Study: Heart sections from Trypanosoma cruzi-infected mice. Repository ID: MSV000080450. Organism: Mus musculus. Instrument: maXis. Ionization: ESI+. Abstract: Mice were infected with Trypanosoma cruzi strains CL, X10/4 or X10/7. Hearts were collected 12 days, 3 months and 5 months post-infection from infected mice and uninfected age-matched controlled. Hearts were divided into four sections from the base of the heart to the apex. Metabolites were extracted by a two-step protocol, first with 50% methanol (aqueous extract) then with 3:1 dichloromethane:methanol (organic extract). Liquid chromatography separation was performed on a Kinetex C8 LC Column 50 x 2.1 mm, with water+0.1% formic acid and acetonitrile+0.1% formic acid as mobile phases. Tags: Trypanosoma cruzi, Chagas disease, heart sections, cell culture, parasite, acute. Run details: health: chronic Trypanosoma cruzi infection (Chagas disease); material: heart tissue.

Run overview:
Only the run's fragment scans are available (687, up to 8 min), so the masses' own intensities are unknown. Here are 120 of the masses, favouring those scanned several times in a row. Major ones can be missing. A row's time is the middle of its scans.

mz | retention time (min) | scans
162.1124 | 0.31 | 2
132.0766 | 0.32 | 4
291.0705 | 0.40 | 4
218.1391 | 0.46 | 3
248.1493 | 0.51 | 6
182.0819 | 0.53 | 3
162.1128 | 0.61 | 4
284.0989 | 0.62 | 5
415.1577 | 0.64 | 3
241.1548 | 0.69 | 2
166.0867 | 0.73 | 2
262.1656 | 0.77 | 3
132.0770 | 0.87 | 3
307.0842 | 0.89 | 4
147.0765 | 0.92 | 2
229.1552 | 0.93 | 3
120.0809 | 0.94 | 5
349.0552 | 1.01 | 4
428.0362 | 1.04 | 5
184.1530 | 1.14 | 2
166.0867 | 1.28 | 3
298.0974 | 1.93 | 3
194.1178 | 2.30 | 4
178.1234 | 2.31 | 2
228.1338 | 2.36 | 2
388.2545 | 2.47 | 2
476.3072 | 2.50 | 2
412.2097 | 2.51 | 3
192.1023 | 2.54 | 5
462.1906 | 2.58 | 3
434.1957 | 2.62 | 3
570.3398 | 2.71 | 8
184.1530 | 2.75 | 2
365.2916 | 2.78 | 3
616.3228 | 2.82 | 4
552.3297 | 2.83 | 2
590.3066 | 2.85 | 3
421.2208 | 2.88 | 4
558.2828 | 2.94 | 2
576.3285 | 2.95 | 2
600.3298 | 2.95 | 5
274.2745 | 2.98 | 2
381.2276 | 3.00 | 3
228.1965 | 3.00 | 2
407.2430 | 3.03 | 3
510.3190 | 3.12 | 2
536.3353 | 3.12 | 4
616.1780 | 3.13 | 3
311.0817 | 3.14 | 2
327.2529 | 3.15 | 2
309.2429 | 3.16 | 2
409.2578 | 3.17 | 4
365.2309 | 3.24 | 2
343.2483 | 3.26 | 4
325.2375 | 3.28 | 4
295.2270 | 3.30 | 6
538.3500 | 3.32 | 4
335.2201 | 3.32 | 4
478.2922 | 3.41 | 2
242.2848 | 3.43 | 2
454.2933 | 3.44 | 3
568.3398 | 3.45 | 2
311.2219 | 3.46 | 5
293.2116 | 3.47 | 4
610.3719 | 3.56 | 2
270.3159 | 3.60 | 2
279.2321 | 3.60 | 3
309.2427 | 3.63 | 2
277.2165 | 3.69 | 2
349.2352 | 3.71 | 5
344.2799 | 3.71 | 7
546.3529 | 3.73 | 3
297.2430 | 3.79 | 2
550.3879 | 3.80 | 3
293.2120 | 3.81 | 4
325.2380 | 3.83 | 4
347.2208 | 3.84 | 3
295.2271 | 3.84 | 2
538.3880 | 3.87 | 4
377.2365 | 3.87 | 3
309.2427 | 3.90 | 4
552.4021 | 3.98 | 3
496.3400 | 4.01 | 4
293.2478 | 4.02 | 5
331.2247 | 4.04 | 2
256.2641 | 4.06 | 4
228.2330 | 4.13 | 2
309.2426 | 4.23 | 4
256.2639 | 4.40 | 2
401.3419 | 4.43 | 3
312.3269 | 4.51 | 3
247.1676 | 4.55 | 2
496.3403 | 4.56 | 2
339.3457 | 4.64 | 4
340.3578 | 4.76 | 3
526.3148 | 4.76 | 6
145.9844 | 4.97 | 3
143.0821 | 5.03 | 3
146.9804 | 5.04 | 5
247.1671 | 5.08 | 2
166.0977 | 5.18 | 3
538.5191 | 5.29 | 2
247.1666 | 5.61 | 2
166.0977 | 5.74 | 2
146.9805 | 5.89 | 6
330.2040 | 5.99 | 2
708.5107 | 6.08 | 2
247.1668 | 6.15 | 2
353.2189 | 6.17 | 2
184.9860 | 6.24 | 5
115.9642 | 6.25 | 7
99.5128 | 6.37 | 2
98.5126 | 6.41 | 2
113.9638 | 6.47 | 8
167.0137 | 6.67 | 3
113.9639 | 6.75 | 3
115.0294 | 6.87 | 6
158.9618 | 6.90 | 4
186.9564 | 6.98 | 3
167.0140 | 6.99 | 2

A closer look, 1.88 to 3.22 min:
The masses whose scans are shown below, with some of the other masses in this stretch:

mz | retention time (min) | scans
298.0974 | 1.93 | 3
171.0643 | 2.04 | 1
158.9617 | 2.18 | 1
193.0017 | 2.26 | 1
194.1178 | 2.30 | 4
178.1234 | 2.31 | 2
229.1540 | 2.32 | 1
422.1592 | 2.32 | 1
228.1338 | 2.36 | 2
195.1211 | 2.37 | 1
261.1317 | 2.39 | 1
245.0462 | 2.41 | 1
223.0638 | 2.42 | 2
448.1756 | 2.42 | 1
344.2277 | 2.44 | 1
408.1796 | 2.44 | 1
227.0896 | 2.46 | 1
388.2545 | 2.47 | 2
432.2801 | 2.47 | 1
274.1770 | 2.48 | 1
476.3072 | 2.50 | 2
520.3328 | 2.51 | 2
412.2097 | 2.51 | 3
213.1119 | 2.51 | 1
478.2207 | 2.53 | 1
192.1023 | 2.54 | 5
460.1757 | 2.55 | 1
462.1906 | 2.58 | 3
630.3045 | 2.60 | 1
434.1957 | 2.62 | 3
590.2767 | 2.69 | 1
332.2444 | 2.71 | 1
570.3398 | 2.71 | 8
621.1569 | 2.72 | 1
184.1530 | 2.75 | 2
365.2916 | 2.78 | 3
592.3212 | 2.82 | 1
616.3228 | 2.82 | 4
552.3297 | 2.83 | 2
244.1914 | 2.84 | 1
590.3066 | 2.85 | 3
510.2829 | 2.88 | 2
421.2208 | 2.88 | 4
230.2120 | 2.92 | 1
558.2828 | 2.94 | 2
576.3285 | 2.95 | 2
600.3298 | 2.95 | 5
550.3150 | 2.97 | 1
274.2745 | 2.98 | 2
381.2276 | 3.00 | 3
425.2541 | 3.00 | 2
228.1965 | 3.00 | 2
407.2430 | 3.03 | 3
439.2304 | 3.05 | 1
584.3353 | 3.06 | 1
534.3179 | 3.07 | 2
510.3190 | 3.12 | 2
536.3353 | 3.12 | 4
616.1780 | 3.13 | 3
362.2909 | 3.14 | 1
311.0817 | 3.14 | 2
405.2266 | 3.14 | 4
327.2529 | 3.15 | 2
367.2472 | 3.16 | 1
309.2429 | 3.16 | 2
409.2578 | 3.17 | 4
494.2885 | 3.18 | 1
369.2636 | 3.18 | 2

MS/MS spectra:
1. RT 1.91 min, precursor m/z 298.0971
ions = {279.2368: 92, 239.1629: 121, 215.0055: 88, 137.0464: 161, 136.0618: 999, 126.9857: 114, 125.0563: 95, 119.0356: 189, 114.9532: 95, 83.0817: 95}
[M+H]+ of C11H15N5O3S; a weak lead is 5'-methylthioadenosine, CSCC1OC(n2cnc3c(N)ncnc32)C(O)C1O or something close to it.
Peak assignments:
- 119.0356 C5H3N4+
- 126.9857 C5H3O2S+
- 136.0618 C5H6N5+
- 137.0464 C5H5N4O+
Chance of each structure for C11H15N5O3S [M+H]+:
- 5'-methylthioadenosine, CSCC1OC(n2cnc3c(N)ncnc32)C(O)C1O: 23%
- CSC1C(O)C(CO)OC1n1cnc2c(N)ncnc21: 7%
- CC1(n2cnc3c(N)ncnc32)OC(CO)C(O)C1S: 4%
- other: 66%

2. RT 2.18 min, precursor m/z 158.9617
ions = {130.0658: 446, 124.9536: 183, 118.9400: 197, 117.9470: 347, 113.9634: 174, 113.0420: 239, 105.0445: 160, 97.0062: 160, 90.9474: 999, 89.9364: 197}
Reads as salt cluster ion. This scan alone may not settle the call.

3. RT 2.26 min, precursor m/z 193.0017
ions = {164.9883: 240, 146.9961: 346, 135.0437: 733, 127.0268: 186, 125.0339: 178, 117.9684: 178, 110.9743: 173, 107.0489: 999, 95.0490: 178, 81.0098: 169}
Precursor loses CH2O2 to 146.9961. Low-mass fragments fit 125.0339 C5H5N2O2+.

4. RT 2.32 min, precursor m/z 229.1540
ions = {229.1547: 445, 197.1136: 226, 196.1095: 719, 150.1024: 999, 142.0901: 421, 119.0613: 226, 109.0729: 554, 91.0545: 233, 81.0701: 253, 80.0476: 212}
Best ion formula, uncertain: C11H21N2O3+. This scan alone may not settle the call.

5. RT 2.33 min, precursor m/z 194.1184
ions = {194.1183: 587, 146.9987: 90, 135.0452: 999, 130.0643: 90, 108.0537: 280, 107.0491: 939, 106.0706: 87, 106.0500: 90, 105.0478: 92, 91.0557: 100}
Best ion formula, uncertain: C11H16NO2+.
Peak assignments:
- 107.0491 C7H7O+
- 130.0643 C9H8N+
- 135.0452 C8H7O2+
- 194.1183 precursor

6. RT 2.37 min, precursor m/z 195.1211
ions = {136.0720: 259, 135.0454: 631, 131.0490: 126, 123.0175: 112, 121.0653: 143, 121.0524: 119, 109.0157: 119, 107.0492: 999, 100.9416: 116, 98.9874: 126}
Best ion formula, uncertain: C11H16NO2+. The selected precursor is its M+1 isotope peak.

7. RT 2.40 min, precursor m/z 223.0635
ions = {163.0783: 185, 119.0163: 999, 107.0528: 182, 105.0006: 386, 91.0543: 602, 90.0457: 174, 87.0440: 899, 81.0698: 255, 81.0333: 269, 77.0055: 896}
Best ion formula, uncertain: C8H15O5S+. The call may need more than this one scan.
Peak assignments:
- 77.0055 C2H5OS+
- 81.0333 C5H5O+
- 81.0698 C6H9+
- 87.0440 C4H7O2+
- 90.0457 C7H6+•
- 91.0543 C7H7+
- 105.0006 C3H5O2S+
- 107.0528 C4H11OS+
- 119.0163 C4H7O2S+
Chance of each structure for C8H14O5S [M+H]+:
- methyl 3-(3-methoxy-3-oxopropyl)sulfinylpropanoate, COC(=O)CCS(=O)CCC(=O)OC: 33%
- other: 67%

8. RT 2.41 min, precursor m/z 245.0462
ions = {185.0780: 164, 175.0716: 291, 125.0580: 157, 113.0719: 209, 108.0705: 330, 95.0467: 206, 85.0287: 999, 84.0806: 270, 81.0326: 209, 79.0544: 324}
Low-mass fragments fit 113.0719 C5H9N2O+, 85.0287 C4H5O2+, 79.0544 C6H7+.

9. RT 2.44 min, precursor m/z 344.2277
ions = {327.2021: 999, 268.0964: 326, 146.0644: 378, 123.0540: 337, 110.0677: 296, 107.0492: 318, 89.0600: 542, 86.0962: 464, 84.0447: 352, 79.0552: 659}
Best ion formula, uncertain: C14H34NO8+. This scan alone may not settle the call.

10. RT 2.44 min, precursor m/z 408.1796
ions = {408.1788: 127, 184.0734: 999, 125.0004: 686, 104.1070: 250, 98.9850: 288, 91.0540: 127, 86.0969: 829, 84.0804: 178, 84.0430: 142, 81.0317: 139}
Best ion formula, uncertain: C17H31NO8P+.
Peak assignments:
- 84.0804 C5H10N+
- 86.0969 C5H12N+
- 91.0540 C7H7+
- 98.9850 H4O4P+
- 104.1070 C5H14NO+
- 125.0004 C2H6O4P+
- 184.0734 C5H15NO4P+
- 408.1788 precursor

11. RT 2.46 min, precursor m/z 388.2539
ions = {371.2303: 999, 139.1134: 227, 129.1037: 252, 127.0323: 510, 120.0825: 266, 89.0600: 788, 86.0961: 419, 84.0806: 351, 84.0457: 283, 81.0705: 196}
Best ion formula, uncertain: C16H38NO9+. This scan alone may not settle the call.

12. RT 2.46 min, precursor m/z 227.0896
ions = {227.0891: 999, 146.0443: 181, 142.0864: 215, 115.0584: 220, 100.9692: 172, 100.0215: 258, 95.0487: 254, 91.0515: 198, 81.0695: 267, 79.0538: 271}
Best ion formula, uncertain: C9H16NaO5+. Another ion of the same compound would help confirm this.

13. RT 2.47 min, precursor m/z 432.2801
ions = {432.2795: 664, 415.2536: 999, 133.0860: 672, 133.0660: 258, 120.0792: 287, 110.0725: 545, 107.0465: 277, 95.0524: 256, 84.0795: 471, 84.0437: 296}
Precursor loses NH3 to 415.2536. Low-mass fragments fit 84.0437 C4H6NO+.

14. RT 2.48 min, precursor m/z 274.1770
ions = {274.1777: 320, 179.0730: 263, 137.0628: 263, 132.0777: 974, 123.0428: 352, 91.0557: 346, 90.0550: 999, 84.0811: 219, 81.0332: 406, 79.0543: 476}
Best ion formula, uncertain: C12H24N3O4+. This scan alone may not settle the call.
Peak assignments:
- 79.0543 C6H7+
- 81.0332 C5H5O+
- 84.0811 C5H10N+
- 90.0550 C3H8NO2+
- 123.0428 C5H5N3O+•
- 132.0777 C4H10N3O2+
- 274.1777 precursor

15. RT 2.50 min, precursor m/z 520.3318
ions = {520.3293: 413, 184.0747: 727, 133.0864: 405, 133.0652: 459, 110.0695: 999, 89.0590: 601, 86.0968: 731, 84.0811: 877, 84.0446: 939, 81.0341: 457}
Low-mass fragments fit 133.0864 C6H13O3+, 89.0590 C4H9O2+, 86.0968 C5H12N+, 84.0811 C5H10N+, 84.0446 C4H6NO+, 81.0341 C5H5O+.

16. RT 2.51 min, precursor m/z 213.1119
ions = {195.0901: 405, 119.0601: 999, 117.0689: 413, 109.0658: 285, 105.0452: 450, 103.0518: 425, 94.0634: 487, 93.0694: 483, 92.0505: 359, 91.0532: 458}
Best ion formula, uncertain: C11H17O4+. This scan alone may not settle the call. Much of the strong signal is not assigned to this ion.

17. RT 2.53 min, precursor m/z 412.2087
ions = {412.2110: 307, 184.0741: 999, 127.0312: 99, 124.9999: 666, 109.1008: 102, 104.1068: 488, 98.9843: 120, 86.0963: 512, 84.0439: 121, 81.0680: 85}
A weak lead: LPC 9:1;O, C17H34NO8P, [M+H]+.
Peak assignments:
- 84.0439 C4H6NO+
- 86.0963 C5H12N+
- 98.9843 H4O4P+
- 104.1068 C5H14NO+
- 109.1008 C8H13+
- 124.9999 C2H6O4P+
- 184.0741 C5H15NO4P+
- 412.2110 precursor

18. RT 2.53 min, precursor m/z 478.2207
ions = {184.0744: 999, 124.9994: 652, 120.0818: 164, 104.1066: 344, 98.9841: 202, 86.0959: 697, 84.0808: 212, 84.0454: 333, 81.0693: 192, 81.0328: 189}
Low-mass fragments fit 120.0818 C8H10N+, 104.1066 C5H14NO+, 86.0959 C5H12N+, 84.0808 C5H10N+, 84.0454 C4H6NO+, 81.0693 C6H9+.

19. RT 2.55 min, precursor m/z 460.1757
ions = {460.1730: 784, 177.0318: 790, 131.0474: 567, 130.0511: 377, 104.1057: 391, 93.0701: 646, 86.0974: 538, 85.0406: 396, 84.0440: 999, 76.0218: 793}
Low-mass fragments fit 93.0701 C7H9+, 86.0974 C5H12N+, 85.0406 C3H5N2O+, 84.0440 C4H6NO+.

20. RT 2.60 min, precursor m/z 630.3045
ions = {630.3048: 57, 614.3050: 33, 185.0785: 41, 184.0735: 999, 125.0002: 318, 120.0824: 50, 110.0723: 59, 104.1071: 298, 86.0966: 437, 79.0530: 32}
Low-mass fragments fit 104.1071 C5H14NO+, 86.0966 C5H12N+.

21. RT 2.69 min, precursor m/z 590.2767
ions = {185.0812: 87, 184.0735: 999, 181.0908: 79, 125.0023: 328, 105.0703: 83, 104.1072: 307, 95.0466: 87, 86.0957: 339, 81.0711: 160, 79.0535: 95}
Low-mass fragments fit 105.0703 C8H9+, 104.1072 C5H14NO+, 86.0957 C5H12N+.

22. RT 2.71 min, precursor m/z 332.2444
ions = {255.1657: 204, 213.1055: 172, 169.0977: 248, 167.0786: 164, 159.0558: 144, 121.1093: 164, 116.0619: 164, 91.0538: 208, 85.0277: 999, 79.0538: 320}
Ion formula C17H34NO5+; adduct and structure open. This scan alone may not settle the call.

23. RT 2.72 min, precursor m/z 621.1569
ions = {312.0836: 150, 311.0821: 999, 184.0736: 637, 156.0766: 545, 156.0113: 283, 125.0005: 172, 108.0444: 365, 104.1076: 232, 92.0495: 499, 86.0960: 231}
Possibly a dimer of the ion at 311.0821. Low-mass fragments fit 156.0766 C6H10N3O2+, 104.1076 C5H14NO+, 92.0495 C6H6N+, 86.0960 C5H12N+.

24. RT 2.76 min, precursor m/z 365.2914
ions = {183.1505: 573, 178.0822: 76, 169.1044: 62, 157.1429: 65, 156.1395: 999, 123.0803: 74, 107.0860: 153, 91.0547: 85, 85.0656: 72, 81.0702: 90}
Ion formula C20H37N4O2+; adduct and structure open. This scan alone may not settle the call.
Peak assignments:
- 81.0702 C6H9+
- 85.0656 C5H9O+
- 91.0547 C7H7+
- 107.0860 C8H11+
- 123.0803 C8H11O+
- 156.1395 C9H18NO+
- 183.1505 C10H19N2O+

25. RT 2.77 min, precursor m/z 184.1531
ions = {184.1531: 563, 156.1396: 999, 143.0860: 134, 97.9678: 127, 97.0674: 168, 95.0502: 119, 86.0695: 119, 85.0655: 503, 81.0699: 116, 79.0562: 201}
Reads as inorganic or metal-containing ion. This scan alone may not settle the call.

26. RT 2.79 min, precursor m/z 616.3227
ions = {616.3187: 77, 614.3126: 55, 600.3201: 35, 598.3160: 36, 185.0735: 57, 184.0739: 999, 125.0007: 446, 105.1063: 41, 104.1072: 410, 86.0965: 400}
A weak lead: LPC 22:6;O3, C30H50NO10P, [M+H]+.
Peak assignments:
- 86.0965 C5H12N+
- 104.1072 C5H14NO+
- 125.0007 C2H6O4P+
- 184.0739 C5H15NO4P+

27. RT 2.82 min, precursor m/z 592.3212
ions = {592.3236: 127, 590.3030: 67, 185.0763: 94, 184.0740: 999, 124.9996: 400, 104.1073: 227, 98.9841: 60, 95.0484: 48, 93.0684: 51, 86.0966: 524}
[M+H]+ of C28H50NO10P; a weak lead is 2-(prostaglandin H2)-glycero-3-phosphocholine, CCCCCC(O)C=CC1C2CC(OO2)C1CC=CCCCC(=O)OC(CO)COP(=O)([O-])OCC[N+](C)(C)C or something close to it. Class: Fatty Acyls.
Peak assignments:
- 86.0966 C5H12N+
- 95.0484 C6H7O+
- 98.9841 H4O4P+
- 104.1073 C5H14NO+
- 124.9996 C2H6O4P+
- 184.0740 C5H15NO4P+
- 592.3236 precursor
Chance of each structure for C28H50NO10P [M+H]+:
- 2-(prostaglandin H2)-glycero-3-phosphocholine, CCCCCC(O)C=CC1C2CC(OO2)C1CC=CCCCC(=O)OC(CO)COP(=O)([O-])OCC[N+](C)(C)C: 16%
- 2-(prostaglandin E2)-glycero-3-phosphocholine, CCCCCC(O)C=CC1C(O)CC(=O)C1CC=CCCCC(=O)OC(CO)COP(=O)([O-])OCC[N+](C)(C)C: 12%
- other: 72%

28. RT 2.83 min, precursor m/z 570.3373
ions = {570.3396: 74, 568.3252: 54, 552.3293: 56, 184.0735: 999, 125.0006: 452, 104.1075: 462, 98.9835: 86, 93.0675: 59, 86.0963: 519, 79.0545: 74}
Low-mass fragments fit 104.1075 C5H14NO+, 86.0963 C5H12N+, 79.0545 C6H7+.

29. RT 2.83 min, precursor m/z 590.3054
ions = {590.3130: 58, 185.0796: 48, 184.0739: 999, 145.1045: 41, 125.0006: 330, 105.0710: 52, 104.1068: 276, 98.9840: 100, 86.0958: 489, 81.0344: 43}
Best ion formula, uncertain: C28H49NO10P+.
Peak assignments:
- 81.0344 C5H5O+
- 86.0958 C5H12N+
- 98.9840 H4O4P+
- 104.1068 C5H14NO+
- 105.0710 C8H9+
- 125.0006 C2H6O4P+
- 184.0739 C5H15NO4P+
- 590.3130 precursor

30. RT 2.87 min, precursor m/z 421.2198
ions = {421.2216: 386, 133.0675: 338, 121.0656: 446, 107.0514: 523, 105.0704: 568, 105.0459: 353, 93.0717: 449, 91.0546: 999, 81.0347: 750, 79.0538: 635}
Best ion formula, uncertain: C23H33O7+. This scan alone may not settle the call.

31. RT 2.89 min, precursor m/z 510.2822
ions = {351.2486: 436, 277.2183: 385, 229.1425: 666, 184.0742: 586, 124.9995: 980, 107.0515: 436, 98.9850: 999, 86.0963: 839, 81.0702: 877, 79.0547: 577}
Low-mass fragments fit 86.0963 C5H12N+, 81.0702 C6H9+, 79.0547 C6H7+.

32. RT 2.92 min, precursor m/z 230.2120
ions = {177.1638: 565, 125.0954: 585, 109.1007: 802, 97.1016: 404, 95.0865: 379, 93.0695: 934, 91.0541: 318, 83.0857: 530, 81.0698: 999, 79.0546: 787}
Ranked ion formulas (unconfirmed): C13H28NO2+, score 0.82. The first would be C13H27NO2 as [M+H]+. If C13H28NO2+: fragment formulas: 177.1638 C13H21+, 125.0954 C8H13O+, 109.1007 C8H13+, 97.1016 C7H13+, 95.0865 C7H11+, 93.0695 C7H9+, 91.0541 C7H7+, 83.0857 C6H11+, 81.0698 C6H9+, 79.0546 C6H7+.

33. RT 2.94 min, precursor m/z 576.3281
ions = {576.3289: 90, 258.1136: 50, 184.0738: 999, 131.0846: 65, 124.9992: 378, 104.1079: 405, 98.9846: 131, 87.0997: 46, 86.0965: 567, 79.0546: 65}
Ion C28H51NO9P+, likely [M+H]+ of C28H50NO9P; structure open. Class: Glycerophospholipids.
Peak assignments:
- 79.0546 C6H7+
- 86.0965 C5H12N+
- 98.9846 H4O4P+
- 104.1079 C5H14NO+
- 124.9992 C2H6O4P+
- 184.0738 C5H15NO4P+
- 258.1136 C15H16NO3+

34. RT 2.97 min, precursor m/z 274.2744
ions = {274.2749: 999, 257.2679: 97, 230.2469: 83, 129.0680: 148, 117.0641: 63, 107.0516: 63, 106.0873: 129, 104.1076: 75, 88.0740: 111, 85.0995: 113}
Best ion formula, uncertain: C16H36NO2+.

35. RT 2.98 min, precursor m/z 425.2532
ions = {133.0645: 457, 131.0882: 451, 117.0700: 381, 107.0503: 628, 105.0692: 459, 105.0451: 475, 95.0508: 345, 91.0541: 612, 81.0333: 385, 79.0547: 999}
Ion C23H37O7+, likely [M+H]+ of C23H36O7; structure open.
Peak assignments:
- 79.0547 C6H7+
- 81.0333 C5H5O+
- 91.0541 C7H7+
- 105.0692 C8H9+
- 107.0503 C7H7O+
- 117.0700 C9H9+
- 133.0645 C9H9O+

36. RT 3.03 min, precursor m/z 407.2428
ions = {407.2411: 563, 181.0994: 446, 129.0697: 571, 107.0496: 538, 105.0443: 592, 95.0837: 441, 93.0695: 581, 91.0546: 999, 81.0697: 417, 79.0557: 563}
Comes out with scan 35, and together they fit one molecule, C23H36O7, as [M+H]+ there and [M+H-H2O]+ here. The ion is then C23H35O6+.

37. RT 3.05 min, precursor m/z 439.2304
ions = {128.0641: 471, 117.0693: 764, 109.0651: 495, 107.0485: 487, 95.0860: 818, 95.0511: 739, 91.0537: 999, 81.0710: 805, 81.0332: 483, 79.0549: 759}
Best ion formula, uncertain: C23H35O8+. This scan alone may not settle the call.

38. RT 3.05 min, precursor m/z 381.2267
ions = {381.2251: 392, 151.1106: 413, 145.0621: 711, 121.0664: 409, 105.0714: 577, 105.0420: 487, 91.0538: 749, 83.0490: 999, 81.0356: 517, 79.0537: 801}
Ion C21H33O6+, likely [M+H]+ of C21H32O6; structure open.

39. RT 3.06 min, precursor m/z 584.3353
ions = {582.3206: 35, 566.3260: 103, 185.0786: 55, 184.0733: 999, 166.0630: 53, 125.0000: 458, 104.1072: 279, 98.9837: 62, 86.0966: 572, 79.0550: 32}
A weak lead: LPC 22:6;O, C30H50NO8P, [M+H]+.
Peak assignments:
- 86.0966 C5H12N+
- 98.9837 H4O4P+
- 104.1072 C5H14NO+
- 125.0000 C2H6O4P+
- 166.0630 C5H13NO3P+
- 184.0733 C5H15NO4P+
- 566.3260 C30H49NO7P+

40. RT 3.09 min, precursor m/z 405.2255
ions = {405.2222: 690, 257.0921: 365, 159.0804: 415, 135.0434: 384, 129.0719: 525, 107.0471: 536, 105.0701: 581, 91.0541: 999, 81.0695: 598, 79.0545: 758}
Low-mass fragments fit 105.0701 C8H9+, 91.0541 C7H7+, 81.0695 C6H9+, 79.0545 C6H7+.

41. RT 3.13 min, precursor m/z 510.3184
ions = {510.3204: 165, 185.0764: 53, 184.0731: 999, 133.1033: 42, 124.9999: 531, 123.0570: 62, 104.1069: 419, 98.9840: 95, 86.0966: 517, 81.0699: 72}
A weak lead: LPC 16:1;O, C24H48NO8P, [M+H]+.
Peak assignments:
- 81.0699 C6H9+
- 86.0966 C5H12N+
- 98.9840 H4O4P+
- 104.1069 C5H14NO+
- 124.9999 C2H6O4P+
- 184.0731 C5H15NO4P+

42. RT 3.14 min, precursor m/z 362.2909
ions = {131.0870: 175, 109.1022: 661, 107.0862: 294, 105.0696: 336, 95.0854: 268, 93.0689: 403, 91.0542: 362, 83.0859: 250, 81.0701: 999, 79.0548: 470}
Likely the lipid FA 18:1;O3 methyl ester (C19H36O5, [M+NH4]+).
Peak assignments:
- 79.0548 C6H7+
- 81.0701 C6H9+
- 83.0859 C6H11+
- 91.0542 C7H7+
- 95.0854 C7H11+
- 105.0696 C8H9+
- 107.0862 C8H11+
- 109.1022 C8H13+

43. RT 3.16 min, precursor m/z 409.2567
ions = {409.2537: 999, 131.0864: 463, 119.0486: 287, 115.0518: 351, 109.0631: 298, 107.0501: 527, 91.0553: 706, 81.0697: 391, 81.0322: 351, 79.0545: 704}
Low-mass fragments fit 131.0864 C10H11+, 107.0501 C7H7O+, 91.0553 C7H7+, 81.0697 C6H9+, 79.0545 C6H7+.

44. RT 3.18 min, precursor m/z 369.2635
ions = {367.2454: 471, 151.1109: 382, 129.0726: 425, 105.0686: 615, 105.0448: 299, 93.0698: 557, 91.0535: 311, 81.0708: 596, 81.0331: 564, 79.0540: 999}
Ion C21H37O5+, likely [M+H]+ of C21H36O5; structure open.

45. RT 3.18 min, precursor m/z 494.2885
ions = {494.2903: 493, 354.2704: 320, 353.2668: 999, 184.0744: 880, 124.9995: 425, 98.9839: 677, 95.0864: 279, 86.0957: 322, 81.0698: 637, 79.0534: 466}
Ion formula C23H45NO8P+; adduct and structure open. This scan alone may not settle the call.
Peak assignments:
- 79.0534 C6H7+
- 81.0698 C6H9+
- 86.0957 C5H12N+
- 95.0864 C7H11+
- 98.9839 H4O4P+
- 124.9995 C2H6O4P+
- 184.0744 C5H15NO4P+
- 353.2668 C21H37O4+
- 494.2903 precursor

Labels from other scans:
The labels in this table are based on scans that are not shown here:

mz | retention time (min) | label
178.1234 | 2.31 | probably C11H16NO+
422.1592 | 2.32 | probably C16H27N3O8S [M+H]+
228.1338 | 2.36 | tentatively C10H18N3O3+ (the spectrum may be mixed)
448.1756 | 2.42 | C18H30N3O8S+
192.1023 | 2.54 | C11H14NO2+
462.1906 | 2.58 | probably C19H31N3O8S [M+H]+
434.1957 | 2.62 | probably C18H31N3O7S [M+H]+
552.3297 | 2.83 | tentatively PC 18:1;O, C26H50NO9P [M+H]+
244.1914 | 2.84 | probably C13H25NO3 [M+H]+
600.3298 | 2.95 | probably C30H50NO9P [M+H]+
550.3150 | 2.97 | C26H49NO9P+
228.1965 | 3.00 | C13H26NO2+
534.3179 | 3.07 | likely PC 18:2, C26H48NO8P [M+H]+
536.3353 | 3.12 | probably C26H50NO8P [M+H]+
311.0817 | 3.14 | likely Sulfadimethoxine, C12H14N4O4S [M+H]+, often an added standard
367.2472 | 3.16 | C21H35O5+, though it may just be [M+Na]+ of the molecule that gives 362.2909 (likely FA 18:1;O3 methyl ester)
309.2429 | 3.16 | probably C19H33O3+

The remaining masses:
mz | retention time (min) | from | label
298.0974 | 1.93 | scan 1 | tentatively 5'-methylthioadenosine or an isomer, C11H15N5O3S [M+H]+
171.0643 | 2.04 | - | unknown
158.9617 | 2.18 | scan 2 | probably a salt cluster ion
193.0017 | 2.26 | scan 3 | unknown
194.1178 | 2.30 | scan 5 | tentatively C11H16NO2+
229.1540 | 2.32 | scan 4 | tentatively C11H21N2O3+
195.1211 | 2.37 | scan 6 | perhaps an isotope peak of C11H16NO2+
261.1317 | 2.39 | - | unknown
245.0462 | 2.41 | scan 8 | unknown
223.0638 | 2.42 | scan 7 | tentatively C8H15O5S+
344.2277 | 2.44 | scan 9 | tentatively C14H34NO8+, in a PEG-type series, so probably a contaminant
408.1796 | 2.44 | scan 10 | tentatively C17H31NO8P+
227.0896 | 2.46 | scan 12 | tentatively C9H16NaO5+
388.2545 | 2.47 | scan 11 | tentatively C16H38NO9+, in a PEG-type series, so probably a contaminant
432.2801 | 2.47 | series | probably a PEG-type polymer or detergent, one of a series 44.026 Da apart in neutral mass
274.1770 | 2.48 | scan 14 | tentatively C12H24N3O4+
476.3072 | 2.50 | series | probably a PEG-type polymer or detergent, one of a series 44.026 Da apart in neutral mass
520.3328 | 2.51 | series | probably a PEG-type polymer or detergent, one of a series 44.026 Da apart in neutral mass
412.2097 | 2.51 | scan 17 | tentatively LPC 9:1;O, C17H34NO8P [M+H]+
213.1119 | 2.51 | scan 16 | tentatively C11H17O4+ (the spectrum may be mixed)
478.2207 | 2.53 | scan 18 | unknown
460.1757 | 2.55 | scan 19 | unknown
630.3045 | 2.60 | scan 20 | unknown
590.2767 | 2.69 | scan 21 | unknown
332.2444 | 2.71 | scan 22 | probably C17H34NO5+
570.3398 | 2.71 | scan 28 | unknown
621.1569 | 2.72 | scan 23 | unknown
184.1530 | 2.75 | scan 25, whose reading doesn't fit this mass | unknown
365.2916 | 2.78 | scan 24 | probably C20H37N4O2+
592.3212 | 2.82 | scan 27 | tentatively 2-(prostaglandin H2)-glycero-3-phosphocholine or an isomer, C28H50NO10P [M+H]+
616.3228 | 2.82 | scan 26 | tentatively LPC 22:6;O3, C30H50NO10P [M+H]+
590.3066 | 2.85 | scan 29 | tentatively C28H49NO10P+
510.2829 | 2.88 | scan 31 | unknown
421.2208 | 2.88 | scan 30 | tentatively C23H33O7+
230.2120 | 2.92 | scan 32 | unknown
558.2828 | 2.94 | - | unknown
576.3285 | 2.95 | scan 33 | probably C28H50NO9P [M+H]+
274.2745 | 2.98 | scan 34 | tentatively C16H36NO2+
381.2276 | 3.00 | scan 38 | probably C21H32O6 [M+H]+
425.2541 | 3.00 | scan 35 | probably C23H36O7 [M+H]+
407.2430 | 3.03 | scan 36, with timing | probably [M+H-H2O]+ of the molecule that gives 425.2541 (C23H36O7)
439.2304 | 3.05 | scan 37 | tentatively C23H35O8+
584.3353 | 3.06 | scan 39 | tentatively LPC 22:6;O, C30H50NO8P [M+H]+
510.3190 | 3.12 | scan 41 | tentatively LPC 16:1;O, C24H48NO8P [M+H]+
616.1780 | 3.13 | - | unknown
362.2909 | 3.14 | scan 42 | likely FA 18:1;O3 methyl ester, C19H36O5 [M+NH4]+
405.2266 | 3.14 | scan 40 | unknown
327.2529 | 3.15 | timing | probably [M+H-H2O]+ of the molecule that gives 362.2909 (likely FA 18:1;O3 methyl ester)
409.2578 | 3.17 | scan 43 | unknown
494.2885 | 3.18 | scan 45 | probably C23H45NO8P+
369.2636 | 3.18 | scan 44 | probably C21H36O5 [M+H]+

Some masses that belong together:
- At 3.00 min, 2 masses probably come from one molecule, C23H36O7: 425.2541 [M+H]+ and 407.2430 [M+H-H2O]+.
- At 3.14 min, 2 masses probably come from one molecule, likely FA 18:1;O3 methyl ester (C19H36O5): 362.2909 [M+NH4]+ and 327.2529 [M+H-H2O]+.